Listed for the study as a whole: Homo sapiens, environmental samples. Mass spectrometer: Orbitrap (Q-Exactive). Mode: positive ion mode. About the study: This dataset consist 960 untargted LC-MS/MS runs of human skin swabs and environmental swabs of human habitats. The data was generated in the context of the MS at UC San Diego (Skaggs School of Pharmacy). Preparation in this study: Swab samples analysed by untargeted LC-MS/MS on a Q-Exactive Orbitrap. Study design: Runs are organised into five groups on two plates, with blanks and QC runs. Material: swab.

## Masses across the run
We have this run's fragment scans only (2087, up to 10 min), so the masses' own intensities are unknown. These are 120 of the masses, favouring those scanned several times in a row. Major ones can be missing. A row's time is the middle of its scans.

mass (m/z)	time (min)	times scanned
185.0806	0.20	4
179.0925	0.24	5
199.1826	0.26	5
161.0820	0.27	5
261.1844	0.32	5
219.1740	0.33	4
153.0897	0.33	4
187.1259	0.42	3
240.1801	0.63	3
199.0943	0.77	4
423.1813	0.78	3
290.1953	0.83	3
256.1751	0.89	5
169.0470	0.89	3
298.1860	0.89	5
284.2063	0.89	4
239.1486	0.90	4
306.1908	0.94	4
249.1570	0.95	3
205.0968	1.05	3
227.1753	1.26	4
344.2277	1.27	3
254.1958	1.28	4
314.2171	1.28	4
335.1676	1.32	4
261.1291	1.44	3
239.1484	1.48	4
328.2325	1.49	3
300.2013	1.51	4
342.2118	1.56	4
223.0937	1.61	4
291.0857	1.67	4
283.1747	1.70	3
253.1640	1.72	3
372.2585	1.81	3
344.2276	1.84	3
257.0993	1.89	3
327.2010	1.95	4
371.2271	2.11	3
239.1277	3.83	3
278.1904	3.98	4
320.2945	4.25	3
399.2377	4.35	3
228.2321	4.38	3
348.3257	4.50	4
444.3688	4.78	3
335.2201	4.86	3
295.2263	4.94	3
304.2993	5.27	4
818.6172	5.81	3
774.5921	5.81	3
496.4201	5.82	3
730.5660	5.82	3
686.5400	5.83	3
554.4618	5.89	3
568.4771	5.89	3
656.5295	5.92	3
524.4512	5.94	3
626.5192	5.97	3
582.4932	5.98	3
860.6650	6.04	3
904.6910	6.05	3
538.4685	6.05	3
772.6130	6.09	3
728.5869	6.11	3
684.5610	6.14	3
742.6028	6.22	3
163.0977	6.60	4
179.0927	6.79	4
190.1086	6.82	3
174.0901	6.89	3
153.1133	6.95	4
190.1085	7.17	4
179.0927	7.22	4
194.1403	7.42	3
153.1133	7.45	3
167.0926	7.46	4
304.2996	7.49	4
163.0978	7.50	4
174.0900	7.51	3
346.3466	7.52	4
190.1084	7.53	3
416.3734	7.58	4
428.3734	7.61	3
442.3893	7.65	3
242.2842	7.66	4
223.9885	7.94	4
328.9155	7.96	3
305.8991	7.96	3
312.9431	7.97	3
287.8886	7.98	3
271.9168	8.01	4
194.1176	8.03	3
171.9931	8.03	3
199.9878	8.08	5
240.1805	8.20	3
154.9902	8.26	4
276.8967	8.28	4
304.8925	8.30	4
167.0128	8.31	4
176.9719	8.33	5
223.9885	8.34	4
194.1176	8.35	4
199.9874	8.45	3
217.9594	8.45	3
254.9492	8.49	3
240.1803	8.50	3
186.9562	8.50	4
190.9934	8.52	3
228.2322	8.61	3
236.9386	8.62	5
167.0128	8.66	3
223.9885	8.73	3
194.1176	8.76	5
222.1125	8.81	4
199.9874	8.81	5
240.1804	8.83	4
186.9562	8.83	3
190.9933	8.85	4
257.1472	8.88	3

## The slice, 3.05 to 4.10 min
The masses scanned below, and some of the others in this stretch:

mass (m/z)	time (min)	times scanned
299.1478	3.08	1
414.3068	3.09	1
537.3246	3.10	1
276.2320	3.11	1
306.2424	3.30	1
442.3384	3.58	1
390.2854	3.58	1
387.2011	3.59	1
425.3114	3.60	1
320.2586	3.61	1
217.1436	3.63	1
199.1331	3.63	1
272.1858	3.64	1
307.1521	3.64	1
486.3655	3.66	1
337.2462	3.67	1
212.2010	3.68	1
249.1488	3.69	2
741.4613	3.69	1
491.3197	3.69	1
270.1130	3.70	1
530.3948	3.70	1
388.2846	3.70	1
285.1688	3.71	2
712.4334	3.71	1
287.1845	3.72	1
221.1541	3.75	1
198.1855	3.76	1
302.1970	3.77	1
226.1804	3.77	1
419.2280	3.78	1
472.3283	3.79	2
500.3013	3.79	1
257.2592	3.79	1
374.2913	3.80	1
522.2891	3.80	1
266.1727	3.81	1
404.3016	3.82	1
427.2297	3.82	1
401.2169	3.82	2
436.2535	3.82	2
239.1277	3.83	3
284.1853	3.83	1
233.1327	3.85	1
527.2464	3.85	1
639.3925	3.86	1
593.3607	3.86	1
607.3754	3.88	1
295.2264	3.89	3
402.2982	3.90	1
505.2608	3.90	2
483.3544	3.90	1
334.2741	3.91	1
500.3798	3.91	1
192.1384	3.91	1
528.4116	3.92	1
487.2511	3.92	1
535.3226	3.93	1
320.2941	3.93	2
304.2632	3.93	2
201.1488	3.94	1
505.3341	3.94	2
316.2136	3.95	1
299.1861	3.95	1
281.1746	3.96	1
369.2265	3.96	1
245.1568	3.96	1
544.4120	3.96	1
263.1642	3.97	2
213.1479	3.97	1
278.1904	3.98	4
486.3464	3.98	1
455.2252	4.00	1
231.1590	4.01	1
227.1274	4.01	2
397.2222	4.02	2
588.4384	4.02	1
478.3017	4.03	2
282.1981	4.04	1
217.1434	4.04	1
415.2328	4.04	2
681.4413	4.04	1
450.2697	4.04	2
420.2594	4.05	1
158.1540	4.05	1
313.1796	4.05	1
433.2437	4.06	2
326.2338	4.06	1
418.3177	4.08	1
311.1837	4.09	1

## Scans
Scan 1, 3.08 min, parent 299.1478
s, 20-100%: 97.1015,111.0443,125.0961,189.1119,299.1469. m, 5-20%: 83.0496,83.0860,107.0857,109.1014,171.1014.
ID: Tentative formulas, best first: C15H23O6+, score 0.51. If right, neutral C15H22O6, [M+H]+. Under C15H23O6+: fragments: 189.1119 C9H17O4+, 171.1014 C9H15O3+, 125.0961 C8H13O+, 111.0443 C6H7O2+, 109.1014 C8H13+, 107.0857 C8H11+, 97.1015 C7H13+, 83.0860 C6H11+, 83.0496 C5H7O+.

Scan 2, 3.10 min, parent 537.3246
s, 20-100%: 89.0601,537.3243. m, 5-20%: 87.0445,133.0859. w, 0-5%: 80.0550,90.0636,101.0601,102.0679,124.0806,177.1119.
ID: Best ion formula, uncertain: C24H50NaO11+. Another ion of the same compound would help confirm this. Confidence 0.77.
Fragment ions:
- 87.0445: C4H7O2+
- 89.0601: C4H9O2+
- 101.0601: C5H9O2+
- 537.3243: C24H50NaO11+ (precursor)

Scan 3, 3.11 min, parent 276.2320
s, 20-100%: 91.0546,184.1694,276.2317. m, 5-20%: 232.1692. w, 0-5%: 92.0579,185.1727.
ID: The ion is C18H30NO+. Confidence 0.99.
Fragment ions:
- 91.0546: C7H7+ loss of C11H23NO
- 184.1694: C11H22NO+ loss of C7H8
- 232.1692: C15H22NO+ loss of C3H8
- 276.2317: C18H30NO+ (precursor)

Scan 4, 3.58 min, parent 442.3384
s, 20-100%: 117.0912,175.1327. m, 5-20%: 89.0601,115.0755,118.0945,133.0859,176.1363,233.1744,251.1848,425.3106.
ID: [M+NH4]+ of C21H44O8; probably PPG (7), CC(O)COC(C)COC(C)COC(C)COC(C)COC(C)COC(C)CO or a near isomer. Confidence 0.78. Class: Organooxygen compounds.
Fragment ions:
- 89.0601: C4H9O2+
- 115.0755: C6H11O2+
- 117.0912: C6H13O2+
- 175.1327: C9H19O3+
- 233.1744: C12H25O4+
- 251.1848: C12H27O5+ loss of C9H21NO3
- 425.3106: C21H45O8+ loss of NH3
Ranked candidates for C21H44O8 [M+NH4]+:
- PPG (7), CC(O)COC(C)COC(C)COC(C)COC(C)COC(C)COC(C)CO, p=0.43
- OCCCOCCCOCCCOCCCOCCCOCCCOCCCO, p=0.10
- CC(O)COCC(C)OCC(C)OCC(C)OCC(C)OCC(C)OCC(C)O, p=0.07
- none of these, p=0.40

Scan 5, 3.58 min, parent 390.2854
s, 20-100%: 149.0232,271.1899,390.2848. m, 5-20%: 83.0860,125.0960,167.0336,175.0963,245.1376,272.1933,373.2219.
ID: Best ion formula, uncertain: C20H40NO6+. A better scan would help confirm this. Confidence 0.56.
Fragment ions:
- 83.0860: C6H11+
- 125.0960: C8H13O+
- 149.0232: C8H5O3+
- 167.0336: C8H7O4+
- 175.0963: C8H15O4+
- 271.1899: C15H27O4+ loss of C5H13NO2
- 390.2848: C20H40NO6+ (precursor)

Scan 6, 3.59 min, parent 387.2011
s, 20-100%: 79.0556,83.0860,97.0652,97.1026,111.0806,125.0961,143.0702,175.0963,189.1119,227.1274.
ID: Low-mass fragments fit 125.0961 C8H13O+, 111.0806 C7H11O+, 97.0652 C6H9O+, 83.0860 C6H11+.

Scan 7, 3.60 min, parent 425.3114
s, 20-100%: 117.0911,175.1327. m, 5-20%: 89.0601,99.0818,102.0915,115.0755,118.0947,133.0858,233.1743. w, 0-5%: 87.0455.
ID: Comes out with scan 4, and the two masses fit one molecule, C21H44O8, as [M+NH4]+ there and [M+H]+ here. Tentatively PPG (7), CC(O)COC(C)COC(C)COC(C)COC(C)COC(C)COC(C)CO (C21H44O8, [M+H]+). Confidence 0.62. Class: Organooxygen compounds. A better scan would help confirm this.
Fragment ions:
- 89.0601: C4H9O2+
- 115.0755: C6H11O2+
- 117.0911: C6H13O2+
- 175.1327: C9H19O3+
- 233.1743: C12H25O4+ loss of C9H20O4
Ranked candidates for C21H44O8 [M+H]+:
- PPG (7), CC(O)COC(C)COC(C)COC(C)COC(C)COC(C)COC(C)CO, p=0.62
- CC(O)COCC(C)OCC(C)OCC(C)OCC(C)OCC(C)OCC(C)O, p=0.06
- OCCCOCCCOCCCOCCCOCCCOCCCOCCCO, p=0.05
- none of these, p=0.27

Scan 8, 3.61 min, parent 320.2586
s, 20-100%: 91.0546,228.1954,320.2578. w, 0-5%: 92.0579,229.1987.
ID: Likely formula C20H34NO2 ([M]+, ion C20H34NO2+). Confidence 0.84.
Fragment ions:
- 91.0546: C7H7+
- 228.1954: C13H26NO2+ loss of C7H8
- 320.2578: C20H34NO2+ (precursor)
Ranked candidates for C20H34NO2 [M]+:
- C[N+](C)(CCCCCCCCCCC(=O)O)Cc1ccccc1 (in silico), p=0.16
- COC(=O)CCCCCCCCC[N+](C)(C)Cc1ccccc1 (in silico), p=0.03
- none of these, p=0.81

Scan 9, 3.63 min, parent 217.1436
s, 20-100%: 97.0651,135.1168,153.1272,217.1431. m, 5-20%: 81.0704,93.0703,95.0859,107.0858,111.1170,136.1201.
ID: Likely Undecanedioic acid, O=C(O)CCCCCCCCCC(=O)O (C11H20O4, [M+H]+). Confidence 0.76.
Fragment ions:
- 81.0704: C6H9+ loss of C5H12O4
- 93.0703: C7H9+
- 95.0859: C7H11+ loss of C4H10O4
- 97.0651: C6H9O+ loss of C5H12O3
- 107.0858: C8H11+
- 111.1170: C8H15+ loss of C3H6O4
- 135.1168: C10H15+
- 153.1272: C10H17O+ loss of CH2O2 + H2O
- 217.1431: C11H21O4+ (precursor)
Ranked candidates for C11H20O4 [M+H]+:
- Undecanedioic acid, O=C(O)CCCCCCCCCC(=O)O, p=0.76
- none of these, p=0.24

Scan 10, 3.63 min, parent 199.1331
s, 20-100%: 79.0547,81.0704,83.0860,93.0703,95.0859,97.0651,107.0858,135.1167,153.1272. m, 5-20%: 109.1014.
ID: Elutes with scan 9, and the two masses fit one molecule, C11H20O4, as [M+H]+ there and [M+H-H2O]+ here. The ion is then C11H19O3+.
Fragment ions:
- 79.0547: C6H7+ loss of C5H12O3
- 81.0704: C6H9+ loss of C5H10O3
- 83.0860: C6H11+ loss of C5H8O3
- 93.0703: C7H9+ loss of C4H10O3
- 95.0859: C7H11+ loss of C4H8O3
- 97.0651: C6H9O+ loss of C5H10O2
- 107.0858: C8H11+ loss of C3H8O3
- 109.1014: C8H13+ loss of C3H6O3
- 135.1167: C10H15+ loss of CH2O2 + H2O
- 153.1272: C10H17O+ loss of CH2O2

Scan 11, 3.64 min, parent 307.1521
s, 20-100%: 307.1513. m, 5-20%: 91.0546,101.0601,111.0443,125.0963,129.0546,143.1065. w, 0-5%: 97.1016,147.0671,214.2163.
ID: Best ion formula, uncertain: C15H24NaO5+. Another ion of the same compound would help confirm this. Confidence 0.54.
Fragment ions:
- 91.0546: C7H7+
- 97.1016: C7H13+
- 101.0601: C5H9O2+
- 111.0443: C6H7O2+ loss of C9H17NaO3
- 125.0963: C8H13O+ loss of C7H11NaO4
- 129.0546: C6H9O3+ loss of C9H15NaO2
- 143.1065: C8H15O2+ loss of C7H9NaO3
- 307.1513: C15H24NaO5+ (precursor)

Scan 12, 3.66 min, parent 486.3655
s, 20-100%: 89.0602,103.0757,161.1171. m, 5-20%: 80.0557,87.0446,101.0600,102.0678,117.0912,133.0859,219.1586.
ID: Low-mass fragments fit 117.0912 C6H13O2+, 103.0757 C5H11O2+, 101.0600 C5H9O2+, 89.0602 C4H9O2+, 87.0446 C4H7O2+. Often a marker: 89.0602 (polyethylene glycol unit); isomers are possible.

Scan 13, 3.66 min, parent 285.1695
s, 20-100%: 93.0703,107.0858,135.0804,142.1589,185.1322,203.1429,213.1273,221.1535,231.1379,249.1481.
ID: Likely formula C15H24O5 ([M+H]+, ion C15H25O5+). Confidence 0.83.
Fragment ions:
- 93.0703: C7H9+ loss of C8H16O5
- 107.0858: C8H11+ loss of C7H14O5
- 135.0804: C9H11O+ loss of C6H14O4
- 185.1322: C14H17+
- 203.1429: C14H19O+
- 213.1273: C15H17O+
- 221.1535: C14H21O2+ loss of CH2O2 + H2O
- 231.1379: C15H19O2+ loss of 3 H2O
- 249.1481: C15H21O3+ loss of 2 H2O

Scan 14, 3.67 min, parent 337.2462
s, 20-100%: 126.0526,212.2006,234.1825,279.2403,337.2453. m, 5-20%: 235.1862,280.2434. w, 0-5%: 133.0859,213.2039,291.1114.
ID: Likely 2-[3-(decanoylamino)propyl-dimethylazaniumyl]acetate, CCCCCCCCCC(=O)NCCC[N+](C)(C)CC(=O)[O-] (C17H34N2O3, [M+Na]+). Confidence 0.70.
Fragment ions:
- 126.0526: C4H9NNaO2+
- 212.2006: C13H26NO+ from *CCCNC(=O)CCCCCCCCC
- 234.1825: C13H25NNaO+ loss of C4H9NO2
- 279.2403: C15H32N2NaO+ from *[N+](C)(C)CCCNC(=O)CCCCCCCCC
- 337.2453: C17H34N2NaO3+ (precursor)
Ranked candidates for C17H34N2O3 [M+Na]+:
- 2-[3-(decanoylamino)propyl-dimethylazaniumyl]acetate, CCCCCCCCCC(=O)NCCC[N+](C)(C)CC(=O)[O-], p=0.70
- none of these, p=0.30

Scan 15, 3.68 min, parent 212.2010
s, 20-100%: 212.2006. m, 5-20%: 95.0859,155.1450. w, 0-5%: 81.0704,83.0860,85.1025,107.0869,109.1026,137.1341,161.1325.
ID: Best ion formula, uncertain: C13H26NO+. May be an in-source fragment.

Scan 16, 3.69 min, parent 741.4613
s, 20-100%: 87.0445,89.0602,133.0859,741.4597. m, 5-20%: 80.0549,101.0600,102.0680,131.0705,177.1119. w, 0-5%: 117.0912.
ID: Low-mass fragments fit 131.0705 C6H11O3+, 101.0600 C5H9O2+, 89.0602 C4H9O2+, 87.0445 C4H7O2+. Often a marker: 89.0602 (polyethylene glycol unit); isomers are possible. Tentative formulas, best first: C36H69O15+, score 0.48.

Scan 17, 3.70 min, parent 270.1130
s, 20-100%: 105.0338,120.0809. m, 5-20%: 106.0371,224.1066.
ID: Likely N-Benzoyl-l-phenylalanine, O=C(NC(Cc1ccccc1)C(=O)O)c1ccccc1 (C16H15NO3, [M+H]+). Confidence 0.85.
Fragment ions:
- 105.0338: C7H5O+ benzoyl
- 120.0809: C8H10N+ phenylalanine immonium
- 224.1066: C15H14NO+ loss of CH2O2
Ranked candidates for C16H15NO3 [M+H]+:
- N-Benzoyl-l-phenylalanine, O=C(NC(Cc1ccccc1)C(=O)O)c1ccccc1, p=0.85
- none of these, p=0.15

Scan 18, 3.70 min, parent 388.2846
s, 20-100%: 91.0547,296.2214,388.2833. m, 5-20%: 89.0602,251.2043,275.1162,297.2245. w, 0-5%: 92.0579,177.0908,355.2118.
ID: Best ion formula, uncertain: C24H38NO3+. This spectrum alone may not be enough to confirm it. Confidence 0.55.
Fragment ions:
- 91.0547: C7H7+
- 177.0908: C11H13O2+
- 296.2214: C17H30NO3+ loss of C7H8
- 388.2833: C24H38NO3+ (precursor)

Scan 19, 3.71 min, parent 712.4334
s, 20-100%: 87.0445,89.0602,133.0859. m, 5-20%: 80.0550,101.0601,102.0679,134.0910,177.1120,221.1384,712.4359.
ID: Low-mass fragments fit 101.0601 C5H9O2+, 89.0602 C4H9O2+, 87.0445 C4H7O2+. Often a marker: 89.0602 (polyethylene glycol unit); isomers are possible.

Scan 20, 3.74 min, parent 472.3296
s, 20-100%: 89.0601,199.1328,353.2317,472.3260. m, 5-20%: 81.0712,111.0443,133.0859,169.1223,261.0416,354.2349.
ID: Low-mass fragments fit 169.1223 C10H17O2+, 111.0443 C6H7O2+, 89.0601 C4H9O2+. Often a marker: 89.0601 (polyethylene glycol unit); isomers are possible.

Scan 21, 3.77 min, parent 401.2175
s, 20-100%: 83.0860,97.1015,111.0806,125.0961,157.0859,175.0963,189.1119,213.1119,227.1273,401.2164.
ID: Best ion formula, uncertain: C20H33O8+. Confidence 0.70.
Fragment ions:
- 83.0860: C6H11+
- 97.1015: C7H13+
- 111.0806: C7H11O+
- 125.0961: C8H13O+
- 157.0859: C8H13O3+
- 175.0963: C8H15O4+
- 189.1119: C9H17O4+
- 213.1119: C11H17O4+ loss of C9H16O4
- 227.1273: C12H19O4+ loss of C8H14O4
- 401.2164: C20H33O8+ (precursor)

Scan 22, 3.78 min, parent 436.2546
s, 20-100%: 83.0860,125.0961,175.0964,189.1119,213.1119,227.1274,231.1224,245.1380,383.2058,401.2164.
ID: Best ion formula, uncertain: C20H38NO9+.
Fragment ions:
- 83.0860: C6H11+
- 125.0961: C8H13O+
- 175.0964: C8H15O4+
- 189.1119: C9H17O4+
- 213.1119: C11H17O4+
- 227.1274: C12H19O4+
- 231.1224: C11H19O5+
- 245.1380: C12H21O5+ loss of C8H17NO4
- 383.2058: C20H31O7+ loss of 2 H2O + NH3
- 401.2164: C20H33O8+ loss of H2O + NH3

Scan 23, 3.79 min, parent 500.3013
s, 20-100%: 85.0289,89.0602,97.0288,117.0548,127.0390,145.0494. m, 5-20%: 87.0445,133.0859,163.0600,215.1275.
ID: Low-mass fragments fit 127.0390 C6H7O3+, 117.0548 C5H9O3+, 97.0288 C5H5O2+, 89.0602 C4H9O2+, 87.0445 C4H7O2+, 85.0289 C4H5O2+. Often a marker: 89.0602 (polyethylene glycol unit); isomers are possible. Tentative formulas, best first: C29H42NO6+, score 0.29.

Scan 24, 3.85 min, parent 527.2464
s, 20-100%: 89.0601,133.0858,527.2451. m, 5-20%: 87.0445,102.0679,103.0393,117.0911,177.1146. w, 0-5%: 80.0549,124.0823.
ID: Best ion formula, uncertain: C24H40NaO11+. Confidence 0.55.
Fragment ions:
- 87.0445: C4H7O2+
- 89.0601: C4H9O2+
- 103.0393: C4H7O3+
- 117.0911: C6H13O2+
- 527.2451: C24H40NaO11+ (precursor)

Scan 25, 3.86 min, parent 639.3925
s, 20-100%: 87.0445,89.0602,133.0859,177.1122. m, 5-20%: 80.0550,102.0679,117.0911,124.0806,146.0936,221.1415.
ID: Low-mass fragments fit 117.0911 C6H13O2+, 89.0602 C4H9O2+, 87.0445 C4H7O2+. Often a marker: 89.0602 (polyethylene glycol unit); isomers are possible.

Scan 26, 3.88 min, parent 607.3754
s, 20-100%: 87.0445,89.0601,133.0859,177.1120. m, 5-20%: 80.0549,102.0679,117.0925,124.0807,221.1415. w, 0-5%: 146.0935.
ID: Low-mass fragments fit 89.0601 C4H9O2+, 87.0445 C4H7O2+. Often a marker: 89.0601 (polyethylene glycol unit); isomers are possible.

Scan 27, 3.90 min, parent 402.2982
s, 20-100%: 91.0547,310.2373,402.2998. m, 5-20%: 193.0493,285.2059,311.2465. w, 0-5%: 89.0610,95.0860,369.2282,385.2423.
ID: Low-mass fragments fit 95.0860 C7H11+, 91.0547 C7H7+. Often a marker: 91.0547 (benzyl or tropylium); isomers are possible.

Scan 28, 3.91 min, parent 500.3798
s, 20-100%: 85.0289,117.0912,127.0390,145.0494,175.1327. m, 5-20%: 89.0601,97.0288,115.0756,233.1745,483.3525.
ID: [M+NH4]+ of C24H50O9; a weak lead is PPG (8), CC(O)COC(C)COC(C)COC(C)COC(C)COC(C)COC(C)COC(C)CO or something close to it. Confidence 0.55.
Fragment ions:
- 85.0289: C4H5O2+
- 89.0601: C4H9O2+
- 97.0288: C5H5O2+
- 115.0756: C6H11O2+
- 117.0912: C6H13O2+
- 127.0390: C6H7O3+
- 145.0494: C6H9O4+
- 175.1327: C9H19O3+
- 233.1745: C12H25O4+
- 483.3525: C24H51O9+ loss of NH3
Ranked candidates for C24H50O9 [M+NH4]+:
- PPG (8), CC(O)COC(C)COC(C)COC(C)COC(C)COC(C)COC(C)COC(C)CO, p=0.18
- OCCCOCCCOCCCOCCCOCCCOCCCOCCCOCCCO, p=0.04
- none of these, p=0.78

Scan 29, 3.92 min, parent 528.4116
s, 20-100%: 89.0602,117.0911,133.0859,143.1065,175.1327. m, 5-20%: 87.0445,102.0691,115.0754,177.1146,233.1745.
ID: Likely formula C26H54O9 ([M+NH4]+, ion C26H58NO9+). A better scan would help confirm this. Confidence 0.76.
Fragment ions:
- 87.0445: C4H7O2+
- 89.0602: C4H9O2+
- 115.0754: C6H11O2+
- 117.0911: C6H13O2+
- 143.1065: C8H15O2+
- 175.1327: C9H19O3+
- 233.1745: C12H25O4+
Ranked candidates for C26H54O9 [M+NH4]+:
- CCOCC(C)OCC(C)OCC(C)OCC(C)OCC(C)OCC(C)OCC(C)OCC(C)O, p=0.17
- CCOC(C)COC(C)COC(C)COC(C)COC(C)COC(C)COC(C)COC(C)CO, p=0.10
- none of these, p=0.73

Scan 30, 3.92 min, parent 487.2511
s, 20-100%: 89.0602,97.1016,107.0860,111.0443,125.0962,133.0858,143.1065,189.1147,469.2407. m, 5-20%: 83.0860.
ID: Best ion formula, uncertain: C24H39O10+. Confidence 0.56.
Fragment ions:
- 83.0860: C6H11+
- 89.0602: C4H9O2+
- 97.1016: C7H13+
- 107.0860: C8H11+
- 111.0443: C6H7O2+
- 125.0962: C8H13O+
- 143.1065: C8H15O2+
Ranked candidates for C24H38O10 [M+H]+:
- O=C(O)CCCCCCCC(=O)OC1COC2C(OC(=O)CCCCCCCC(=O)O)COC12 (in silico), p=0.18
- none of these, p=0.82

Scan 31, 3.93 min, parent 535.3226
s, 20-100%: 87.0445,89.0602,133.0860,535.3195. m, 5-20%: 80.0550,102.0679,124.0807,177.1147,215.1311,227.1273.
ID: Low-mass fragments fit 89.0602 C4H9O2+, 87.0445 C4H7O2+. Often a marker: 89.0602 (polyethylene glycol unit); isomers are possible.

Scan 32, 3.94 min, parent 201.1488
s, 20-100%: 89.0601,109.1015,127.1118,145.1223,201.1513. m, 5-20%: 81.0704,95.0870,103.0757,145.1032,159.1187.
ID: Tentative formulas, best first: C11H21O3+, score 0.52. If right, neutral C11H20O3, [M+H]+. Under C11H21O3+: fragments: 145.1223 C8H17O2+, 127.1118 C8H15O+, 109.1015 C8H13+, 103.0757 C5H11O2+, 81.0704 C6H9+.

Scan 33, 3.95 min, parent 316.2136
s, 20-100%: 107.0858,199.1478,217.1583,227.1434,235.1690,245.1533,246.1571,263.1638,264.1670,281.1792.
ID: Low-mass fragments fit 107.0858 C8H11+.

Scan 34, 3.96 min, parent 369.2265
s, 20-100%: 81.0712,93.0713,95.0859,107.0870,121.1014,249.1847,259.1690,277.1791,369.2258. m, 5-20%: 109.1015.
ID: The ion is C20H33O6+.

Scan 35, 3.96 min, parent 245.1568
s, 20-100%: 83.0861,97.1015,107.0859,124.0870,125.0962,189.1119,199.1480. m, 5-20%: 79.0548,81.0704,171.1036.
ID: Best ion formula, uncertain: C13H25O2S+. This spectrum alone may not be enough to confirm it. Confidence 0.71.
Fragment ions:
- 79.0548: C6H7+
- 81.0704: C6H9+ loss of C7H16O2S
- 83.0861: C6H11+ loss of C7H14O2S
- 97.1015: C7H13+ loss of C6H12O2S
- 107.0859: C8H11+
- 125.0962: C8H13O+ loss of C5H12OS

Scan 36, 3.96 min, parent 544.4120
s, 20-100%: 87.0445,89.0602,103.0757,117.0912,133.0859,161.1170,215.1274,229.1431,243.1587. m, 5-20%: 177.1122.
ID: Low-mass fragments fit 117.0912 C6H13O2+, 103.0757 C5H11O2+, 89.0602 C4H9O2+, 87.0445 C4H7O2+. Often a marker: 89.0602 (polyethylene glycol unit); isomers are possible.

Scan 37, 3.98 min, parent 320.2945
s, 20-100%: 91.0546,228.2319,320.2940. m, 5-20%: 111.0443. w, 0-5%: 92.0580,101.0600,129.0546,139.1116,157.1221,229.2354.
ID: Likely formula C21H38NO ([M]+, ion C21H38NO+). A better scan would help confirm this. Confidence 0.79.
Fragment ions:
- 91.0546: C7H7+
- 139.1116: C9H15O+ loss of C12H23N
- 228.2319: C14H30NO+ loss of C7H8
- 320.2940: C21H38NO+ (precursor)
Ranked candidates for C21H38NO [M]+:
- benzyl-(2-hydroxydodecyl)-dimethylazanium, CCCCCCCCCCC(O)C[N+](C)(C)Cc1ccccc1, p=0.12
- none of these, p=0.88

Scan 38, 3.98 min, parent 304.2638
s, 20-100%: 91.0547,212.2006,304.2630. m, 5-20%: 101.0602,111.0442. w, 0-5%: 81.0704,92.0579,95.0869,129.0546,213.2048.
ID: Tentative formulas, best first: C20H34NO+, score 0.55. If right, neutral C20H33NO, [M+H]+. Under C20H34NO+: fragments: 212.2006 C13H26NO+, 91.0547 C7H7+, 81.0704 C6H9+.

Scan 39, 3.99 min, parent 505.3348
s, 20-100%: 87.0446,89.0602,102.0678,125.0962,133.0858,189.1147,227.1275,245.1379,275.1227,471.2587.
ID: Elutes with scan 28, and together they fit one molecule, C24H50O9, as [M+NH4]+ there and [M+Na]+ here. From this scan alone: Low-mass fragments fit 125.0962 C8H13O+, 89.0602 C4H9O2+, 87.0446 C4H7O2+. Often a marker: 89.0602 (polyethylene glycol unit); isomers are possible.

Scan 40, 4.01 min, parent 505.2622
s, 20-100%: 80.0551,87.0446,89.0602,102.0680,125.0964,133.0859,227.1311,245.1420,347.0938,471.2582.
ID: Low-mass fragments fit 125.0964 C8H13O+, 89.0602 C4H9O2+, 87.0446 C4H7O2+. Often a marker: 89.0602 (polyethylene glycol unit); isomers are possible.

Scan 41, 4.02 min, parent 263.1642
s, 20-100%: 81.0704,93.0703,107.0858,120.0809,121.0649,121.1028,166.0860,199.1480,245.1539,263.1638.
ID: Losses from the precursor: H2O to 245.1539, CH2O2 + H2O to 199.1480. Low-mass fragments fit 121.0649 C8H9O+, 107.0858 C8H11+, 93.0703 C7H9+, 81.0704 C6H9+.

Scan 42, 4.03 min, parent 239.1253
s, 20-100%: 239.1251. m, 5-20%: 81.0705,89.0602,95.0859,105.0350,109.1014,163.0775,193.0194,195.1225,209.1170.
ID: The ion is C11H20NaO4+. Another ion of the same compound would help confirm this.

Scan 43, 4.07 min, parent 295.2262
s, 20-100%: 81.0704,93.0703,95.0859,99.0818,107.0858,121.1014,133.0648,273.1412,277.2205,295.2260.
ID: Likely formula C18H30O3 ([M+H]+, ion C18H31O3+).

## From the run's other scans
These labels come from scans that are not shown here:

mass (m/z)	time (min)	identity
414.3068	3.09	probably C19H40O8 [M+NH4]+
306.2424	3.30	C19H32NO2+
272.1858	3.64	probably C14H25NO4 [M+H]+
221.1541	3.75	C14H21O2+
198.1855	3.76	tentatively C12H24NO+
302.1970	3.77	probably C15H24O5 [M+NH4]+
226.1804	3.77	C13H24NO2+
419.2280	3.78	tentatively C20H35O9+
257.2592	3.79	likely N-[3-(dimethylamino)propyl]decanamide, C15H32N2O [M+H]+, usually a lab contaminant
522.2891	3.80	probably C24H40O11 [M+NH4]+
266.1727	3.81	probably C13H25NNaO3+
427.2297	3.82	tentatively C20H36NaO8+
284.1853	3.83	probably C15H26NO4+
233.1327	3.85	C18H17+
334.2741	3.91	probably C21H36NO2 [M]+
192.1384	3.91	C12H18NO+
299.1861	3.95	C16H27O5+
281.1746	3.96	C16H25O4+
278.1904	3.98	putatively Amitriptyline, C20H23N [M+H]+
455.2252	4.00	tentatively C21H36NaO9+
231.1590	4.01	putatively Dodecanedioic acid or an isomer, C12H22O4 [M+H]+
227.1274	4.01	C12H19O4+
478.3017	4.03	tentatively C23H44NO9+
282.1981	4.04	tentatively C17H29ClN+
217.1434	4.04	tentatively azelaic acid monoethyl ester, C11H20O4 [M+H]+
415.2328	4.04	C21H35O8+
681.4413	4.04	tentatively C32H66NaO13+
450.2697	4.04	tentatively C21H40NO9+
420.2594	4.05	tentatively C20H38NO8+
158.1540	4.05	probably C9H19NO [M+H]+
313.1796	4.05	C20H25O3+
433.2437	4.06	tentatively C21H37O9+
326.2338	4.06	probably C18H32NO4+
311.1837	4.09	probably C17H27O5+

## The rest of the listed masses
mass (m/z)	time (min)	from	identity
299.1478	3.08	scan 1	unknown
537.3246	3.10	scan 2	tentatively C24H50NaO11+
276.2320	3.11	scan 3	C18H30NO+
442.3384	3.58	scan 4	likely PPG (7) or an isomer, C21H44O8 [M+NH4]+, usually a lab contaminant
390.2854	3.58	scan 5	tentatively C20H40NO6+
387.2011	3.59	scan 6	unknown
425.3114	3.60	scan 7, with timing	probably [M+H]+ of the molecule that gives 442.3384 (likely PPG (7) or an isomer), usually a lab contaminant
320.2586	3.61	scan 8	probably C20H34NO2 [M]+
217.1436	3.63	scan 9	likely Undecanedioic acid, C11H20O4 [M+H]+
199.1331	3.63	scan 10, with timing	probably [M+H-H2O]+ of the molecule that gives 217.1436 (likely Undecanedioic acid)
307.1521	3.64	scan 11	tentatively C15H24NaO5+
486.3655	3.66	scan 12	unknown
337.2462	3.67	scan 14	likely 2-[3-(decanoylamino)propyl-dimethylazaniumyl]acetate, C17H34N2O3 [M+Na]+, usually a lab contaminant
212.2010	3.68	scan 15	tentatively C13H26NO+
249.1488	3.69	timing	probably [M+H-2H2O]+ of the molecule that gives 302.1970 (C15H24O5)
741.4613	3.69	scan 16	unknown
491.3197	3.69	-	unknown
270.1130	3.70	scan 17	likely N-Benzoyl-l-phenylalanine, C16H15NO3 [M+H]+
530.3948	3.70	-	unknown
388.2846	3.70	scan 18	tentatively C24H38NO3+
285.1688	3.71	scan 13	probably C15H24O5 [M+H]+
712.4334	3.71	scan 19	unknown
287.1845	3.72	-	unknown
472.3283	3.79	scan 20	unknown
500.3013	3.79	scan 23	unknown
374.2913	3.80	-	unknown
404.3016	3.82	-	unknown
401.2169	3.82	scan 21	tentatively C20H33O8+
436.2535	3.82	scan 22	tentatively C20H38NO9+
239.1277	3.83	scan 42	probably C11H20NaO4+
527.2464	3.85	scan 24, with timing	probably [M+Na]+ of the molecule that gives 522.2891 (C24H40O11)
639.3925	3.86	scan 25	unknown
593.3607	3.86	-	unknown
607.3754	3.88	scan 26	unknown
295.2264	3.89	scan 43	probably C18H30O3 [M+H]+
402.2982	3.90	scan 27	unknown
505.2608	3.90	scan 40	unknown
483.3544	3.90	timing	probably [M+H]+ of the molecule that gives 500.3798 (tentatively PPG (8) or an isomer), usually a lab contaminant
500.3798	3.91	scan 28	tentatively PPG (8) or an isomer, C24H50O9 [M+NH4]+, usually a lab contaminant
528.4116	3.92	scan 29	probably C26H54O9 [M+NH4]+
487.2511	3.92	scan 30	tentatively C24H39O10+
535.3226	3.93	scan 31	unknown
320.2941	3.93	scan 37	probably C21H38NO [M]+
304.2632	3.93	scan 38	unknown
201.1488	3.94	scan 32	unknown
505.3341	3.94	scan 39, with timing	probably [M+Na]+ of the molecule that gives 500.3798 (tentatively PPG (8) or an isomer), usually a lab contaminant
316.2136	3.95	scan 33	unknown
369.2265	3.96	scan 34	probably C20H33O6+
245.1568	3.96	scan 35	tentatively C13H25O2S+
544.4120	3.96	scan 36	unknown
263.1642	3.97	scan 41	unknown
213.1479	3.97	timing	probably [M+H-H2O]+ of the molecule that gives 231.1590 (putatively Dodecanedioic acid or an isomer)
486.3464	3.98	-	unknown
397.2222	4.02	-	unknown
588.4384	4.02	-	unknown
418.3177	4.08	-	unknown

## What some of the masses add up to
- At 3.58 min, 2 masses probably come from one molecule, likely PPG (7) or an isomer (C21H44O8), usually a lab contaminant: 442.3384 [M+NH4]+ and 425.3114 [M+H]+.
- At 3.63 min, 2 masses probably come from one molecule, likely Undecanedioic acid (C11H20O4): 217.1436 [M+H]+ and 199.1331 [M+H-H2O]+.
- At 3.77 min, 2 masses probably come from one molecule, C15H24O5: 302.1970 [M+NH4]+ and 249.1488 [M+H-2H2O]+.
- At 3.80 min, 2 masses probably come from one molecule, C24H40O11: 522.2891 [M+NH4]+ and 527.2464 [M+Na]+.
- At 3.91 min, 3 masses probably come from one molecule, tentatively PPG (8) or an isomer (C24H50O9), usually a lab contaminant: 500.3798 [M+NH4]+, 483.3544 [M+H]+ and 505.3341 [M+Na]+.
- At 4.01 min, 2 masses probably come from one molecule, putatively Dodecanedioic acid or an isomer (C12H22O4): 231.1590 [M+H]+ and 213.1479 [M+H-H2O]+.